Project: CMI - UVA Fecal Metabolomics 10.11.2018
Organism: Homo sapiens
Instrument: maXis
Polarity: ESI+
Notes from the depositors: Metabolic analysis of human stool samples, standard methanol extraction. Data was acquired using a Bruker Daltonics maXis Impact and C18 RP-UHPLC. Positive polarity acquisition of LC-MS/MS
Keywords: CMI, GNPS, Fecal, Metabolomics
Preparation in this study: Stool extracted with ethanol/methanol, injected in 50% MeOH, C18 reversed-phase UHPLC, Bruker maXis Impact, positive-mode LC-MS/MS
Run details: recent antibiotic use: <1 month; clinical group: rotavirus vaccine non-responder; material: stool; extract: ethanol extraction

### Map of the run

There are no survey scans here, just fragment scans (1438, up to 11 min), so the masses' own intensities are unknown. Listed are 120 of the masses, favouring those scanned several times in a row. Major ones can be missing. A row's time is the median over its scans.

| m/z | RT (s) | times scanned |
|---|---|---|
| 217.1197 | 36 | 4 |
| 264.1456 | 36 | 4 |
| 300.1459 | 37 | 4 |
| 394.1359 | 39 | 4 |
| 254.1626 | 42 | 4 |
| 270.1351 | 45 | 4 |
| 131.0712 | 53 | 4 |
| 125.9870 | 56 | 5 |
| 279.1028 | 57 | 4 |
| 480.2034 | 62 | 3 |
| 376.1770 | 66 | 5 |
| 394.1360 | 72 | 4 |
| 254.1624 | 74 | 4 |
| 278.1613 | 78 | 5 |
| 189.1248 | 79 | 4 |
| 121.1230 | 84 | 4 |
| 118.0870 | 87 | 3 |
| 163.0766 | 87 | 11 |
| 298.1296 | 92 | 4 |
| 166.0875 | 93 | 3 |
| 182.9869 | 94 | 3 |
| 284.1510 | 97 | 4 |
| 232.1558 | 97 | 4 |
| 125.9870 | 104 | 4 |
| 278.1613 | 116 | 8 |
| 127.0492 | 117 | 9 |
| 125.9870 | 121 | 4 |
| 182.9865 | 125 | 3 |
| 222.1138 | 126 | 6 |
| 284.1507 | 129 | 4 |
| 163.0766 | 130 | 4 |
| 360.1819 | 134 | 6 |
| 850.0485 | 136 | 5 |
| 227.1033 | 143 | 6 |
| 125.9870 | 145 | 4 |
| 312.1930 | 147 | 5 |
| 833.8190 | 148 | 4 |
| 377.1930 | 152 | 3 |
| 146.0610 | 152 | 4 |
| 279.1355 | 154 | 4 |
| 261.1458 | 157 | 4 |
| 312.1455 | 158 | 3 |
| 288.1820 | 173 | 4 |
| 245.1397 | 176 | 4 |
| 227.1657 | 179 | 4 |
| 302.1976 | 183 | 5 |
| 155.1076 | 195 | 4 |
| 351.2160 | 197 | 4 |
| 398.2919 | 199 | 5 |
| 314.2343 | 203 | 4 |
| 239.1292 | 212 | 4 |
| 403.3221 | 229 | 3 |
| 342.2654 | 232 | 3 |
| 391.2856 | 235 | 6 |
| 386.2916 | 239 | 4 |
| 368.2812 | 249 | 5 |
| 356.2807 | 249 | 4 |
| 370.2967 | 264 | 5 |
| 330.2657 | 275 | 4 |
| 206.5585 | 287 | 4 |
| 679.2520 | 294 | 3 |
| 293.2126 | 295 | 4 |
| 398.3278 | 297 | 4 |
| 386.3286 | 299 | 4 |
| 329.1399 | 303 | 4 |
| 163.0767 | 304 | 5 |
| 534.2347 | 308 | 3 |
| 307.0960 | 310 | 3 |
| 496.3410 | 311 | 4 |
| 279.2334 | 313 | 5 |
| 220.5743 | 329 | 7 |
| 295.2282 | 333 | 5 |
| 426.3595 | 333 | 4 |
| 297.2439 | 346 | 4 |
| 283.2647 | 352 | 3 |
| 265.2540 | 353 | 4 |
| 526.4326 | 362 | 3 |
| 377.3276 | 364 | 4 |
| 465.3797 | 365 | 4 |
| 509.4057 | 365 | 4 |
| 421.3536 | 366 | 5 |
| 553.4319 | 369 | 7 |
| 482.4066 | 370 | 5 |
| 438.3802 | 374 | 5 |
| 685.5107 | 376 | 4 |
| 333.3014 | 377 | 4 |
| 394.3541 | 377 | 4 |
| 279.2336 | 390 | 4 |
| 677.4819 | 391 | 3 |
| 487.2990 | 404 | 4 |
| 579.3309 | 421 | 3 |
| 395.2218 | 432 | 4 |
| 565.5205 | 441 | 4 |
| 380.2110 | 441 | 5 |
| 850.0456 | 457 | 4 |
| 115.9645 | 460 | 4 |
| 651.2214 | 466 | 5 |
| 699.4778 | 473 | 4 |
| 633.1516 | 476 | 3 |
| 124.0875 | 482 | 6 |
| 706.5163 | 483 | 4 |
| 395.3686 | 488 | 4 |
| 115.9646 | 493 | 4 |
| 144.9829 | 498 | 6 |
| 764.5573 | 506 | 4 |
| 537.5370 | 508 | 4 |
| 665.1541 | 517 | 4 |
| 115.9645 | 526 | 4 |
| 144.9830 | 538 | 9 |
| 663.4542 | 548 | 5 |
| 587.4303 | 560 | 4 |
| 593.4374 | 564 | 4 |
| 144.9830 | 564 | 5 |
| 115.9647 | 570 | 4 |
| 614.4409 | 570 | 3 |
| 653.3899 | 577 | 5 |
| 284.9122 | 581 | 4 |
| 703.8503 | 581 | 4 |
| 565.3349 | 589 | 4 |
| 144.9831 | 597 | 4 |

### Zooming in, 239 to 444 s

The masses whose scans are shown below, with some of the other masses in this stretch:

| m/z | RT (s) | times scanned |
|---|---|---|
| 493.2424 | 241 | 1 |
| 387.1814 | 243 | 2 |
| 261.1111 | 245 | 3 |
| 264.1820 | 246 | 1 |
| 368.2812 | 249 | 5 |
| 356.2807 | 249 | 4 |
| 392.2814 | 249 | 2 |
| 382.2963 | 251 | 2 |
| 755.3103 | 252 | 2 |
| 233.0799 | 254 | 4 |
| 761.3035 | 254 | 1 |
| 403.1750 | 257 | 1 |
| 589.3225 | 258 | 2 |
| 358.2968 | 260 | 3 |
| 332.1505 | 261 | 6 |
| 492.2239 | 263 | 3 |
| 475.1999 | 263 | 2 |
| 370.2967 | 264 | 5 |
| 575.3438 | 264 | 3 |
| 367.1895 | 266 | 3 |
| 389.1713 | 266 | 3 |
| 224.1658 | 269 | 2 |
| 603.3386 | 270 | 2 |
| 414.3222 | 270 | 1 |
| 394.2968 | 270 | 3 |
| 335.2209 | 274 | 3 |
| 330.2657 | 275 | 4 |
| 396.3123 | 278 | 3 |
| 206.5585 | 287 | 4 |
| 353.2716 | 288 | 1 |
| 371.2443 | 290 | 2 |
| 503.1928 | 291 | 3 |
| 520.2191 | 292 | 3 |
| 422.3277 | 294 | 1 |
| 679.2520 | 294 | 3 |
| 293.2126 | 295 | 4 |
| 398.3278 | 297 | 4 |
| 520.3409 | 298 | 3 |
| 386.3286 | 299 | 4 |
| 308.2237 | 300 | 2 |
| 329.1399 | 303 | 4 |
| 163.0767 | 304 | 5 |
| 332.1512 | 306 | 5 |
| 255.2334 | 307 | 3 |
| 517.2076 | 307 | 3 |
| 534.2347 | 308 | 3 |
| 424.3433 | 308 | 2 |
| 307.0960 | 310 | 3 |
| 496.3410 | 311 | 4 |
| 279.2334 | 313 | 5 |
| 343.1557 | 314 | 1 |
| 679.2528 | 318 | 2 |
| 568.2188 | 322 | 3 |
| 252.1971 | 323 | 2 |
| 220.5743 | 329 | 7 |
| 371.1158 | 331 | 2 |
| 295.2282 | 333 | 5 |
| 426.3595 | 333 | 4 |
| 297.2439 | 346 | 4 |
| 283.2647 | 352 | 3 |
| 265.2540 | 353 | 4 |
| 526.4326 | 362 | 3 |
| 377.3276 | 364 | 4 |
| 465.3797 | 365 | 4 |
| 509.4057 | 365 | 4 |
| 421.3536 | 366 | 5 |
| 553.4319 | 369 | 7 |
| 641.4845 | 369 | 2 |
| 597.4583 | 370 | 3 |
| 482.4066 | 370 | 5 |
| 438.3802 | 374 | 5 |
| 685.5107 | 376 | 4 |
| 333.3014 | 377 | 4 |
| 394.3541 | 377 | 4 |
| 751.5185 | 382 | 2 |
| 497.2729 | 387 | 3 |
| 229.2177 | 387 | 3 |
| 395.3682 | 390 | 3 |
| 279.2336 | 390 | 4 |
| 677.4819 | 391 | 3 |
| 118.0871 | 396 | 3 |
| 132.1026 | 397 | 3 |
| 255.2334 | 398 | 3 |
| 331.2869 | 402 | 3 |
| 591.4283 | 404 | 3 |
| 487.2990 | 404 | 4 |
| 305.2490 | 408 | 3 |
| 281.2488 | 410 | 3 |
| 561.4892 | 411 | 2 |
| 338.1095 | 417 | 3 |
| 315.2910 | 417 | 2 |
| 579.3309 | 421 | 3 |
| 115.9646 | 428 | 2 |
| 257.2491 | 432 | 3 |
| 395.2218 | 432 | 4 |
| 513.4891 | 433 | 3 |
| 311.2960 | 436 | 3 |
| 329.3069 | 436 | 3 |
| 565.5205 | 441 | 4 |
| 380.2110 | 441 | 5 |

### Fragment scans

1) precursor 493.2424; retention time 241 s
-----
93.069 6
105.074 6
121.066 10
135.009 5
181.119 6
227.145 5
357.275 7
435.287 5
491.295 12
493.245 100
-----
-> Ion formula probably C24H38NaO9+. This ion alone may not settle the call.

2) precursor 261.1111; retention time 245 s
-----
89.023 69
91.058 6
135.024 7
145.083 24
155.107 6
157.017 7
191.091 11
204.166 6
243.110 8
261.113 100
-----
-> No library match. No confident formula. Low-mass fragments fit 89.023 C3H5O3+.

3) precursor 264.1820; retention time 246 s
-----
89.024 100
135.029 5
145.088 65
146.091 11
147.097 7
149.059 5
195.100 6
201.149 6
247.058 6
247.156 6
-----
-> Ion formula probably C12H26NO5+. (p = 0.75).
Fragment ions:
89.024 C3H5O3+
135.029 C4H7O5+
145.088 C10H11N+•
201.149 C11H21O3+
247.156 C12H23O5+

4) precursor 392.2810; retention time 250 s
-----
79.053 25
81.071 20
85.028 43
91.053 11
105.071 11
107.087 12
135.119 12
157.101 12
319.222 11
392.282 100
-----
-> Ion formula C23H38NO4+; adduct and structure open. This scan alone may not settle the call.

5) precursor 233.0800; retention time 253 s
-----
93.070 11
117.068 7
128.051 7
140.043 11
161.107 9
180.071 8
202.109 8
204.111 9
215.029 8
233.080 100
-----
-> Ion formula probably C11H14NaO4+. This scan alone may not settle the call.

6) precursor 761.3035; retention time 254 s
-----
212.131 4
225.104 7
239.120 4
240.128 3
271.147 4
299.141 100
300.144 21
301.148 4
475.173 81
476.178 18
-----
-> Ion formula probably C39H45N4O12+. This scan alone may not settle the call. (p = 0.67).
Fragment ions:
212.131 C11H18NO3+
225.104 C14H13N2O+
239.120 C15H15N2O+
271.147 C16H19N2O2+
299.141 C17H19N2O3+
Structure candidates for C39H44N4O12 [M+H]+, most likely first:
Bilirubin glucuronide, C=CC1=C(C)C(=Cc2[nH]c(Cc3[nH]c(C=C4NC(=O)C(C)=C4C=C)c(C)c3CCC(=O)O)c(CCC(=O)OC3OC(C(=O)O)C(O)C(O)C3O)c2C)NC1=O 13%
mono(glucosyluronic acid)bilirubin, C=CC1=C(C)C(=Cc2[nH]c(Cc3[nH]c(C=C4NC(=O)C(C)=C4C=C)c(C)c3CCC(=O)OC3OC(C(=O)O)C(O)C(O)C3O)c(CCC(=O)O)c2C)NC1=O 9%
C=CC1=C(C)C(=Cc2[nH]c(Cc3[nH]c(C=C4NC(=O)C(C)=C4C=C)c(C)c3CCC(=O)O)c(CCC(=O)OC3C(O)OC(C(=O)O)C(O)C3O)c2C)NC1=O 4%
C=CC1=C(C)C(=CC2=NC(Cc3[nH]c(C=C4NC(=O)C(C)=C4C=C)c(C)c3CCC(=O)OC3OC(C(=O)O)C(O)C(O)C3O)C(CCC(=O)O)=C2C)NC1=O 3%
none of these 71%

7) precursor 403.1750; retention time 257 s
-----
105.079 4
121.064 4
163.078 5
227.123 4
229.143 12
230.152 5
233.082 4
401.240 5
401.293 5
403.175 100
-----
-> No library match. No confident formula.

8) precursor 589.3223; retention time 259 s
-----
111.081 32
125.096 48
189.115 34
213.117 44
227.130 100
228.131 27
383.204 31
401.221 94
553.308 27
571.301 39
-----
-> Ion formula C29H49O12+; adduct and structure open. This scan alone may not settle the call.

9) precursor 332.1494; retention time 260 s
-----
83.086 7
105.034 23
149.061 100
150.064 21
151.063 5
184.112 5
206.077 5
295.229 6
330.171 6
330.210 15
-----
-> Ion formula C18H22NO5+; adduct and structure open. This scan alone may not settle the call. (p = 0.91).
Fragment ions:
83.086 C6H11+
105.034 C7H5O+
149.061 C9H9O2+

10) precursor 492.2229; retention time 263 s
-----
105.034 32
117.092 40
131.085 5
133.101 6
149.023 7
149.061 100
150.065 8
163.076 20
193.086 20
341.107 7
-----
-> C25H34NO9+; most likely C25H30O9 as [M+NH4]+. No structure assigned. (p = 0.89).
Fragment ions:
105.034 C7H5O+
117.092 C6H13O2+
133.101 C10H13+
149.023 C8H5O3+
149.061 C9H9O2+
163.076 C10H11O2+
193.086 C11H13O3+

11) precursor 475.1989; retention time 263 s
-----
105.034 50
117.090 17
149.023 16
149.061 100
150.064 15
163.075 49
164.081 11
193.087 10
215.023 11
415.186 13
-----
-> Comes out with scan 10, and the two masses fit one molecule, C25H30O9, as [M+NH4]+ there and [M+H]+ here. So this ion is probably C25H31O9+.
Fragment ions:
105.034 C7H5O+
149.061 C9H9O2+
163.075 C10H11O2+
193.087 C11H13O3+

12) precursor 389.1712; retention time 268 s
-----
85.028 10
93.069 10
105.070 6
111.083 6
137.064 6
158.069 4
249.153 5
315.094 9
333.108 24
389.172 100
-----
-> Ion formula C16H31NaO7P+; adduct and structure open. This ion alone may not settle the call.

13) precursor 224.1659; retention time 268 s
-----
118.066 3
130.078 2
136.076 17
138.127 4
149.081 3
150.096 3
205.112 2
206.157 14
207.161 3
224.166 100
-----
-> C13H22NO2+; most likely C13H21NO2 as [M+H]+. No structure assigned. (p = 0.81).
Fragment ions:
118.066 C8H8N+
130.078 C10H10+•
136.076 C8H10NO+
206.157 C13H20NO+
224.166 precursor

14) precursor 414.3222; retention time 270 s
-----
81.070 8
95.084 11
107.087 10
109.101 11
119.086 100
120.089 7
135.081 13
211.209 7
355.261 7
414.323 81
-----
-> Ion formula probably C23H44NO5+. (p = 0.88).
Fragment ions:
81.070 C6H9+
107.087 C8H11+
109.101 C8H13+
119.086 C9H11+
135.081 C9H11O+
414.323 precursor

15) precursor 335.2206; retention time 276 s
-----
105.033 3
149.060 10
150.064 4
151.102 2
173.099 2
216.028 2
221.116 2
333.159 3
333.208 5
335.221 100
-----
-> Ion formula probably C18H32NaO4+.

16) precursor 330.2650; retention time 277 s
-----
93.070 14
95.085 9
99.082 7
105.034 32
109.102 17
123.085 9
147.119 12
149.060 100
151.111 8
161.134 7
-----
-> Ion formula probably C18H36NO4+. (p = 0.86).
Fragment ions:
93.070 C7H9+
99.082 C6H11O+
105.034 C7H5O+
109.102 C8H13+
149.060 C9H9O2+
161.134 C12H17+

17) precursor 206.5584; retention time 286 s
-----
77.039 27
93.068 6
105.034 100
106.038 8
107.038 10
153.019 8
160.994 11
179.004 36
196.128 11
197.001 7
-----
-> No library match. No confident formula.

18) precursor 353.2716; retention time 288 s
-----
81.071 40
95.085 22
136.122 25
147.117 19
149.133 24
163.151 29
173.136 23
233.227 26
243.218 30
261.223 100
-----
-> Tentatively the lipid MG 18:3 (C21H36O4, [M+H]+). Much of the strong signal is not assigned to this ion.

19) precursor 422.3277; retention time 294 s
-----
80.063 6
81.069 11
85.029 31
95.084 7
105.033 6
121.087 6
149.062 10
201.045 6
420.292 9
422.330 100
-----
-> Ion formula C25H44NO4+; adduct and structure open. This scan alone may not settle the call.

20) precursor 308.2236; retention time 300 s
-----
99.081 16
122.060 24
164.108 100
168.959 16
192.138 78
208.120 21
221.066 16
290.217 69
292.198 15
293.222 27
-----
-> C18H30NO3+; most likely C18H29NO3 as [M+H]+. No structure assigned.

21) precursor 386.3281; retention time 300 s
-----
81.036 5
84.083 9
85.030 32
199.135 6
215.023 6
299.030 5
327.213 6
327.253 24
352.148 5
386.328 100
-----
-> Ion formula probably C22H44NO4+.

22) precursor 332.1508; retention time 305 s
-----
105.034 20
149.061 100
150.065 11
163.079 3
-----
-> C18H18O5, seen as [M+NH4]+; assigned to Diethylene glycol dibenzoate, O=C(OCCOCCOC(=O)c1ccccc1)c1ccccc1. (p = 0.91). Likely class: Benzene and substituted derivatives. This scan alone may not settle the call.
Fragment ions:
105.034 C7H5O+ benzoyl
149.061 C9H9O2+
Structure candidates for C18H18O5 [M+NH4]+, most likely first:
Diethylene glycol dibenzoate, O=C(OCCOCCOC(=O)c1ccccc1)c1ccccc1 91%
none of these 9%

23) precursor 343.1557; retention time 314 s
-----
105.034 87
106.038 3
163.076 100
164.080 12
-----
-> Likely Di(propylene glycol) dibenzoate, CC(COCC(C)OC(=O)c1ccccc1)OC(=O)c1ccccc1 or a close isomer (C20H22O5, [M+H]+). (p = 0.84). Likely class: Benzene and substituted derivatives.
Fragment ions:
105.034 C7H5O+
163.076 C10H11O2+
Structure candidates for C20H22O5 [M+H]+, most likely first:
Di(propylene glycol) dibenzoate, CC(COCC(C)OC(=O)c1ccccc1)OC(=O)c1ccccc1 31%
2-(2-benzoyloxypropoxy)propyl benzoate, CC(COC(=O)c1ccccc1)OCC(C)OC(=O)c1ccccc1 11%
3-(3-benzoyloxypropoxy)propyl benzoate, O=C(OCCCOCCCOC(=O)c1ccccc1)c1ccccc1 10%
2-(1-benzoyloxypropan-2-yloxy)propyl benzoate, CC(COC(=O)c1ccccc1)OC(C)COC(=O)c1ccccc1 9%
none of these 39%

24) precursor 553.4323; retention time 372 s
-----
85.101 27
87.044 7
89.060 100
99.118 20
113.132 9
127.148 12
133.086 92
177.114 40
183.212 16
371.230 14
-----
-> C29H61O9+; most likely C29H60O9 as [M+H]+. No structure assigned. (p = 0.96). Likely class: Organooxygen compounds.
Fragment ions:
85.101 C6H13+
87.044 C4H7O2+
89.060 C4H9O2+
99.118 C7H15+
113.132 C8H17+
127.148 C9H19+
133.086 C6H13O3+
177.114 C8H17O4+
183.212 C13H27+
371.230 C16H35O9+
Structure candidates for C29H60O9 [M+H]+, most likely first:
CCCCCCCCCCCCCOCCOCCOCCOCCOCCOCCOCCOCCO 36%
CC(C)CCCCCCCCCCOCCOCCOCCOCCOCCOCCOCCOCCO 5%
none of these 59%

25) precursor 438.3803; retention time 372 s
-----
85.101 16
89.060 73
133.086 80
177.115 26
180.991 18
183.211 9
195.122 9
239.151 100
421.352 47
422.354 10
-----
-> C23H52NO6+; most likely C23H48O6 as [M+NH4]+. No structure assigned. (p = 0.96). Likely class: Organooxygen compounds.
Fragment ions:
85.101 C6H13+
183.211 C13H27+
195.122 C8H19O5+
239.151 C10H23O6+
421.352 C23H49O6+

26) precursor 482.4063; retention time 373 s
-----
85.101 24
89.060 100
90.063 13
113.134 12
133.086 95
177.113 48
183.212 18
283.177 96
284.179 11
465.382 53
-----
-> C25H56NO7+; most likely C25H52O7 as [M+NH4]+. No structure assigned. (p = 0.98). Likely class: Organooxygen compounds.
Fragment ions:
85.101 C6H13+
113.134 C8H17+
183.212 C13H27+
283.177 C12H27O7+
465.382 C25H53O7+

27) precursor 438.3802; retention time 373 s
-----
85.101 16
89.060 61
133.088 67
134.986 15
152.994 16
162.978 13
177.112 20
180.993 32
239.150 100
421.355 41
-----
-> C23H52NO6+; most likely C23H48O6 as [M+NH4]+. No structure assigned. (p = 0.94). Likely class: Organooxygen compounds.
Fragment ions:
85.101 C6H13+
239.150 C10H23O6+
421.355 C23H49O6+

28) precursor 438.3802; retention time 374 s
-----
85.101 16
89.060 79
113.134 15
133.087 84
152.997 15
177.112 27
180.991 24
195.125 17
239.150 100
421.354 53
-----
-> C23H52NO6+; most likely C23H48O6 as [M+NH4]+. No structure assigned. (p = 0.96). Likely class: Organooxygen compounds.
Fragment ions:
85.101 C6H13+
113.134 C8H17+
195.125 C8H19O5+
239.150 C10H23O6+
421.354 C23H49O6+

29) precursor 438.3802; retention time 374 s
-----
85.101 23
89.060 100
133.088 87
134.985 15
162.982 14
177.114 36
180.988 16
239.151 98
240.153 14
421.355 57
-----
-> C23H52NO6+; most likely C23H48O6 as [M+NH4]+. No structure assigned. (p = 0.97). Likely class: Organooxygen compounds.
Fragment ions:
85.101 C6H13+
239.151 C10H23O6+
421.355 C23H49O6+

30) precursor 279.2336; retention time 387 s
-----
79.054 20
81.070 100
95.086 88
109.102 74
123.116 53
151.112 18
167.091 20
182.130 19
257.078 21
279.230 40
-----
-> Ion formula C18H31O2+; adduct and structure open. (p = 1.00).
Fragment ions:
79.054 C6H7+
81.070 C6H9+
95.086 C7H11+
109.102 C8H13+
151.112 C10H15O+
279.230 precursor

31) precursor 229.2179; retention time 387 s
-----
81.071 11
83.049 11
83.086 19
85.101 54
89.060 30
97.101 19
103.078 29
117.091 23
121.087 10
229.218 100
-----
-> Ion formula C14H29O2+; adduct and structure open. (p = 1.00). Likely class: Fatty Acyls.
Fragment ions:
81.071 C6H9+
83.049 C5H7O+
83.086 C6H11+
85.101 C6H13+
97.101 C7H13+
117.091 C6H13O2+
229.218 precursor

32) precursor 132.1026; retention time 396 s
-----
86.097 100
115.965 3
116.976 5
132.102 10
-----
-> C6H14NO2+; most likely C6H13NO2 as [M+H]+. No structure assigned. (p = 0.95). Likely class: Carboxylic acids and derivatives.
Fragment ions:
86.097 C5H12N+
132.102 precursor

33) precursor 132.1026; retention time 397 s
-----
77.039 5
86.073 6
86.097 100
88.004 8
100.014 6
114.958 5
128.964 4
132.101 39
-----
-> C6H14NO2+; most likely C6H13NO2 as [M+H]+. No structure assigned. (p = 0.99). Likely class: Carboxylic acids and derivatives.
Fragment ions:
86.097 C5H12N+
132.101 precursor
Structure candidates for C6H13NO2 [M+H]+, most likely first:
Isoleucine, CCC(C)C(N)C(=O)O 18%
Leucine, CC(C)CC(N)C(=O)O 5%
2-(propylamino)propanoic acid, CCCNC(C)C(=O)O 4%
none of these 73%

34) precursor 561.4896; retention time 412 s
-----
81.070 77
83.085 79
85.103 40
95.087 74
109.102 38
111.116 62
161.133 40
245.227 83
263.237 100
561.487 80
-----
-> Ion formula C36H65O4+; adduct and structure open. (p = 0.99).
Fragment ions:
81.070 C6H9+
95.087 C7H11+
109.102 C8H13+
161.133 C12H17+
245.227 C18H29+
263.237 C18H31O+
561.487 precursor

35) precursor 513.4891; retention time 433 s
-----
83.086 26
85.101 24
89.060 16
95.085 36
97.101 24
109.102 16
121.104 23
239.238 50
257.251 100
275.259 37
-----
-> Ion formula C32H65O4+; adduct and structure open. (p = 1.00).
Fragment ions:
83.086 C6H11+
85.101 C6H13+
95.085 C7H11+
97.101 C7H13+
109.102 C8H13+
239.238 C16H31O+
257.251 C16H33O2+
275.259 C16H35O3+

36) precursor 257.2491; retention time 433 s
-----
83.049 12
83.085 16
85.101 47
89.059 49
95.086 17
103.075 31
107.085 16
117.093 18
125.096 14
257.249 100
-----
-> Ion formula C16H33O2+; adduct and structure open. (p = 1.00). Likely class: Fatty Acyls. Possibly formed in the source.
Fragment ions:
83.049 C5H7O+
83.085 C6H11+
85.101 C6H13+
95.086 C7H11+
103.075 C5H11O2+
107.085 C8H11+
117.093 C6H13O2+
257.249 precursor

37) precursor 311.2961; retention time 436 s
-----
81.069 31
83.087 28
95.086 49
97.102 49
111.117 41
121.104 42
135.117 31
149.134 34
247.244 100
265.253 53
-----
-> C20H39O2+; most likely C20H38O2 as [M+H]+. No structure assigned. (p = 0.96). Likely class: Fatty Acyls.
Fragment ions:
81.069 C6H9+
83.087 C6H11+
95.086 C7H11+
97.102 C7H13+
111.117 C8H15+
135.117 C10H15+
149.134 C11H17+
247.244 C18H31+
265.253 C18H33O+

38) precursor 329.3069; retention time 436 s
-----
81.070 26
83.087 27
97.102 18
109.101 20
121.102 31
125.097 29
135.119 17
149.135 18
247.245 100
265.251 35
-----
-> C20H41O3+; most likely C20H40O3 as [M+H]+. No structure assigned. (p = 0.94). Likely class: Fatty Acyls.
Fragment ions:
81.070 C6H9+
83.087 C6H11+
97.102 C7H13+
109.101 C8H13+
121.102 C9H13+
125.097 C8H13O+
247.245 C18H31+
Structure candidates for C20H40O3 [M+H]+, most likely first:
ethyl 12-hydroxyoctadecanoate, CCCCCCC(O)CCCCCCCCCCC(=O)OCC 6%
ethyl 10-hydroxyoctadecanoate, CCCCCCCCC(O)CCCCCCCCC(=O)OCC 6%
ethyl 9-hydroxyoctadecanoate, CCCCCCCCCC(O)CCCCCCCC(=O)OCC 4%
ethyl 7-hydroxyoctadecanoate, CCCCCCCCCCCC(O)CCCCCC(=O)OCC 3%
none of these 81%

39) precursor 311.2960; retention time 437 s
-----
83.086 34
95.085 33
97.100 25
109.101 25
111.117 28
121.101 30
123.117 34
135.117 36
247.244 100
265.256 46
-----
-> Elutes with scan 38, and the two masses fit one molecule, C20H40O3, as [M+H]+ there and [M+H-H2O]+ here. The ion is then C20H39O2+.
Fragment ions:
83.086 C6H11+
95.085 C7H11+
109.101 C8H13+
111.117 C8H15+
121.101 C9H13+
123.117 C9H15+
135.117 C10H15+
247.244 C18H31+

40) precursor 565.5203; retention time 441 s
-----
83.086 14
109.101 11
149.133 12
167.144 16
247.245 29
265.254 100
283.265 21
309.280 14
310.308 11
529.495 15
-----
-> Ion formula C36H69O4+; adduct and structure open. (p = 1.00). Likely class: Fatty Acyls.
Fragment ions:
83.086 C6H11+
109.101 C8H13+
149.133 C11H17+
167.144 C11H19O+
247.245 C18H31+
265.254 C18H33O+
283.265 C18H35O2+
309.280 C20H37O2+

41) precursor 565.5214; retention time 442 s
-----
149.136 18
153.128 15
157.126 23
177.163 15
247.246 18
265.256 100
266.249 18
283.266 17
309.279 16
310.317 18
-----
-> Ion formula C36H69O4+; adduct and structure open. (p = 0.99). Likely class: Fatty Acyls.
Fragment ions:
153.128 C10H17O+
265.256 C18H33O+
283.266 C18H35O2+
309.279 C20H37O2+

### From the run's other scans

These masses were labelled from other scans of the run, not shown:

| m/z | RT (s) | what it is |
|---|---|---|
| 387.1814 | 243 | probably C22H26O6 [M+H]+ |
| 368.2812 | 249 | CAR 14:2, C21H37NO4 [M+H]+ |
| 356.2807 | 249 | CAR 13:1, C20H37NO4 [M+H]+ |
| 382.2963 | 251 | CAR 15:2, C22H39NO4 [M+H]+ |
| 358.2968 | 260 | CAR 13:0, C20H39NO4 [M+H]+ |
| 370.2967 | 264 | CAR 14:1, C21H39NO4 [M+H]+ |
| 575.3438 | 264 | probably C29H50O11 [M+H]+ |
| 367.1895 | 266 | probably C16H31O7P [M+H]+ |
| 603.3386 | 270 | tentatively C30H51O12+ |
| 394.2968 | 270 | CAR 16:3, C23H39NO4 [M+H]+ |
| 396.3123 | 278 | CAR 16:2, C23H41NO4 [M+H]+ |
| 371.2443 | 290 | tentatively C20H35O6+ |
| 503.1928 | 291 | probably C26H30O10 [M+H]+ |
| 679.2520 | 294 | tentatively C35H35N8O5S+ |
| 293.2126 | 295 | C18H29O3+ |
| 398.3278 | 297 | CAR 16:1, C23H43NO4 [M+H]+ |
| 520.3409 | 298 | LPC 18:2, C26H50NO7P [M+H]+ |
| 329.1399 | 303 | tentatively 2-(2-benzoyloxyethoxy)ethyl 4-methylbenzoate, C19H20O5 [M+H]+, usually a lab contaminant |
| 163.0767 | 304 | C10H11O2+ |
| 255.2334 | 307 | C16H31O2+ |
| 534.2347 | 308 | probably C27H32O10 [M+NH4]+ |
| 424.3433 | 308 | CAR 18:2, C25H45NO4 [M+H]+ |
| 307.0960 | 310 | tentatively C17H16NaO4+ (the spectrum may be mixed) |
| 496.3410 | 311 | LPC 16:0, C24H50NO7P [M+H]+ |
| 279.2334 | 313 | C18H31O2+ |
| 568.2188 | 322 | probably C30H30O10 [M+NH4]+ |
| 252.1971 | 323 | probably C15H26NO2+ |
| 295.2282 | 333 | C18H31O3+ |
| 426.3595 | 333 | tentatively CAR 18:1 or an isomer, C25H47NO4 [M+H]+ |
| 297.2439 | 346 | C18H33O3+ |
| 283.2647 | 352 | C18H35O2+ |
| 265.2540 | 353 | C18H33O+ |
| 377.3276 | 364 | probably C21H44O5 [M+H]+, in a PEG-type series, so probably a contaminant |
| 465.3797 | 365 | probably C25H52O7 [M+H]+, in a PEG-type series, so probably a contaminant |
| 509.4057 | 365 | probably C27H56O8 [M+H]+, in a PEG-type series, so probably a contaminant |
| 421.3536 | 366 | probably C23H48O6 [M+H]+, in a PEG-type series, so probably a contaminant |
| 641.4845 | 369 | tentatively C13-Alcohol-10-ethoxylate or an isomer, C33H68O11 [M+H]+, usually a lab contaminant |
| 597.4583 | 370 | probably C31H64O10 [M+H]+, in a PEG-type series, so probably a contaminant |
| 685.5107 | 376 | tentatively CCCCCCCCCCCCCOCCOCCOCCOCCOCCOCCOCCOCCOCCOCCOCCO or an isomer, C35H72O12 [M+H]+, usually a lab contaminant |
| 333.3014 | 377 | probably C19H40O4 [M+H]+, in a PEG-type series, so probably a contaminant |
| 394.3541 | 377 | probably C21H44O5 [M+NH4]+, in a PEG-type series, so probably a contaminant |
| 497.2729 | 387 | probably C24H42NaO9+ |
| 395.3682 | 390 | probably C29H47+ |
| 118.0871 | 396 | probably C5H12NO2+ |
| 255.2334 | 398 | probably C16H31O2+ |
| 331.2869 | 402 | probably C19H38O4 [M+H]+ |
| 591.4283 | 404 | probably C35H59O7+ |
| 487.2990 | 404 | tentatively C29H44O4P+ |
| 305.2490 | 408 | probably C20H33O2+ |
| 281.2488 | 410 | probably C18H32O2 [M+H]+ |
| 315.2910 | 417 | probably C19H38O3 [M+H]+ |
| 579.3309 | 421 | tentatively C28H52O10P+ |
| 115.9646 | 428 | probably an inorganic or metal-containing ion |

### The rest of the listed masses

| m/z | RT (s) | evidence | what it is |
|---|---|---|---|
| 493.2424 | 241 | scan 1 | tentatively C24H38NaO9+ |
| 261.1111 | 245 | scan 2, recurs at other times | unknown (perhaps background, or a peak's tail) |
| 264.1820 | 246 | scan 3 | tentatively C12H26NO5+ |
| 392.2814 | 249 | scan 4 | probably C23H38NO4+ |
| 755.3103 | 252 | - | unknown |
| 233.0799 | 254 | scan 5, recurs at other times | tentatively C11H14NaO4+ (perhaps background, or a peak's tail) |
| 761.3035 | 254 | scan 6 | tentatively C39H45N4O12+ |
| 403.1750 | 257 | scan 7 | unknown |
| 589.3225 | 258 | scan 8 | probably C29H49O12+ |
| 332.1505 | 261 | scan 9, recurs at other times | probably C18H22NO5+ (perhaps background, or a peak's tail) |
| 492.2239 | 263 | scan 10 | probably C25H30O9 [M+NH4]+ |
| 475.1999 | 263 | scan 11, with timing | probably [M+H]+ of the molecule that gives 492.2239 (C25H30O9) |
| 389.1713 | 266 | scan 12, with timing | probably [M+Na]+ of the molecule that gives 367.1895 (C16H31O7P) |
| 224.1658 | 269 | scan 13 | probably C13H21NO2 [M+H]+ |
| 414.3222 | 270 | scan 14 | tentatively C23H44NO5+ |
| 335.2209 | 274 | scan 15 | tentatively C18H32NaO4+ |
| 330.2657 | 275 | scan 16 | tentatively C18H36NO4+ |
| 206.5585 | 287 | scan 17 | unknown |
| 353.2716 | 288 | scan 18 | tentatively MG 18:3, C21H36O4 [M+H]+ (the spectrum may be mixed) |
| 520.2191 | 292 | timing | probably [M+NH4]+ of the molecule that gives 503.1928 (C26H30O10) |
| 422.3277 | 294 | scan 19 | probably C25H44NO4+ |
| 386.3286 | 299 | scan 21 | tentatively C22H44NO4+ |
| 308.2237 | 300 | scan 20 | probably C18H29NO3 [M+H]+ |
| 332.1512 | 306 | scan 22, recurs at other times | likely Diethylene glycol dibenzoate, C18H18O5 [M+NH4]+, usually a lab contaminant (perhaps background, or a peak's tail) |
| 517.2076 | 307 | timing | probably [M+H]+ of the molecule that gives 534.2347 (C27H32O10) |
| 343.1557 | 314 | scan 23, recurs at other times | likely Di(propylene glycol) dibenzoate or an isomer, C20H22O5 [M+H]+, usually a lab contaminant (perhaps background, or a peak's tail) |
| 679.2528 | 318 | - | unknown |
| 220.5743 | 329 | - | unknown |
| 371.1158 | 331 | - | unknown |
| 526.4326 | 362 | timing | probably [M+NH4]+ of the molecule that gives 509.4057 (C27H56O8), in a PEG-type series, so probably a contaminant |
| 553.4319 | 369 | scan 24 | probably C29H60O9 [M+H]+, in a PEG-type series, so probably a contaminant |
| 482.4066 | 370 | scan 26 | probably C25H52O7 [M+NH4]+, in a PEG-type series, so probably a contaminant |
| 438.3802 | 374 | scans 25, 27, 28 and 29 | probably C23H48O6 [M+NH4]+, in a PEG-type series, so probably a contaminant |
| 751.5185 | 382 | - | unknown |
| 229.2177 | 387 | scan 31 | C14H29O2+ |
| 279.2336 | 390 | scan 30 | C18H31O2+ |
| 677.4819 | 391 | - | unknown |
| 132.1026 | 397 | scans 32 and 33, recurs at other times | probably C6H13NO2 [M+H]+ (perhaps background, or a peak's tail) |
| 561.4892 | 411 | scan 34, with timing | probably [2M+H]+ of the molecule that gives 281.2488 (C18H32O2) |
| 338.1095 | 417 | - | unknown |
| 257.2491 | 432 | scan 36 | C16H33O2+ |
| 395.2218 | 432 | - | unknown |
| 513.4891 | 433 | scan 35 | C32H65O4+ |
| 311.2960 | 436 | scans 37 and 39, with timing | probably [M+H-H2O]+ of the molecule that gives 329.3069 (C20H40O3) |
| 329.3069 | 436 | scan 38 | probably C20H40O3 [M+H]+ |
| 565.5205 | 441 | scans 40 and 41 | C36H69O4+ |
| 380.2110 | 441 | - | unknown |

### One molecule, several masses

- At 263 s, 2 masses probably come from one molecule, C25H30O9: 492.2239 [M+NH4]+ and 475.1999 [M+H]+.
- At 266 s, 2 masses probably come from one molecule, C16H31O7P: 367.1895 [M+H]+ and 389.1713 [M+Na]+.
- At 291 s, 2 masses probably come from one molecule, C26H30O10: 503.1928 [M+H]+ and 520.2191 [M+NH4]+.
- At 308 s, 2 masses probably come from one molecule, C27H32O10: 534.2347 [M+NH4]+ and 517.2076 [M+H]+.
- At 365 s, 2 masses probably come from one molecule, C27H56O8, in a PEG-type series, so probably a contaminant: 509.4057 [M+H]+ and 526.4326 [M+NH4]+.
- At 410 s, 2 masses probably come from one molecule, C18H32O2: 281.2488 [M+H]+ and 561.4892 [2M+H]+.
- At 436 s, 2 masses probably come from one molecule, C20H40O3: 329.3069 [M+H]+ and 311.2960 [M+H-H2O]+.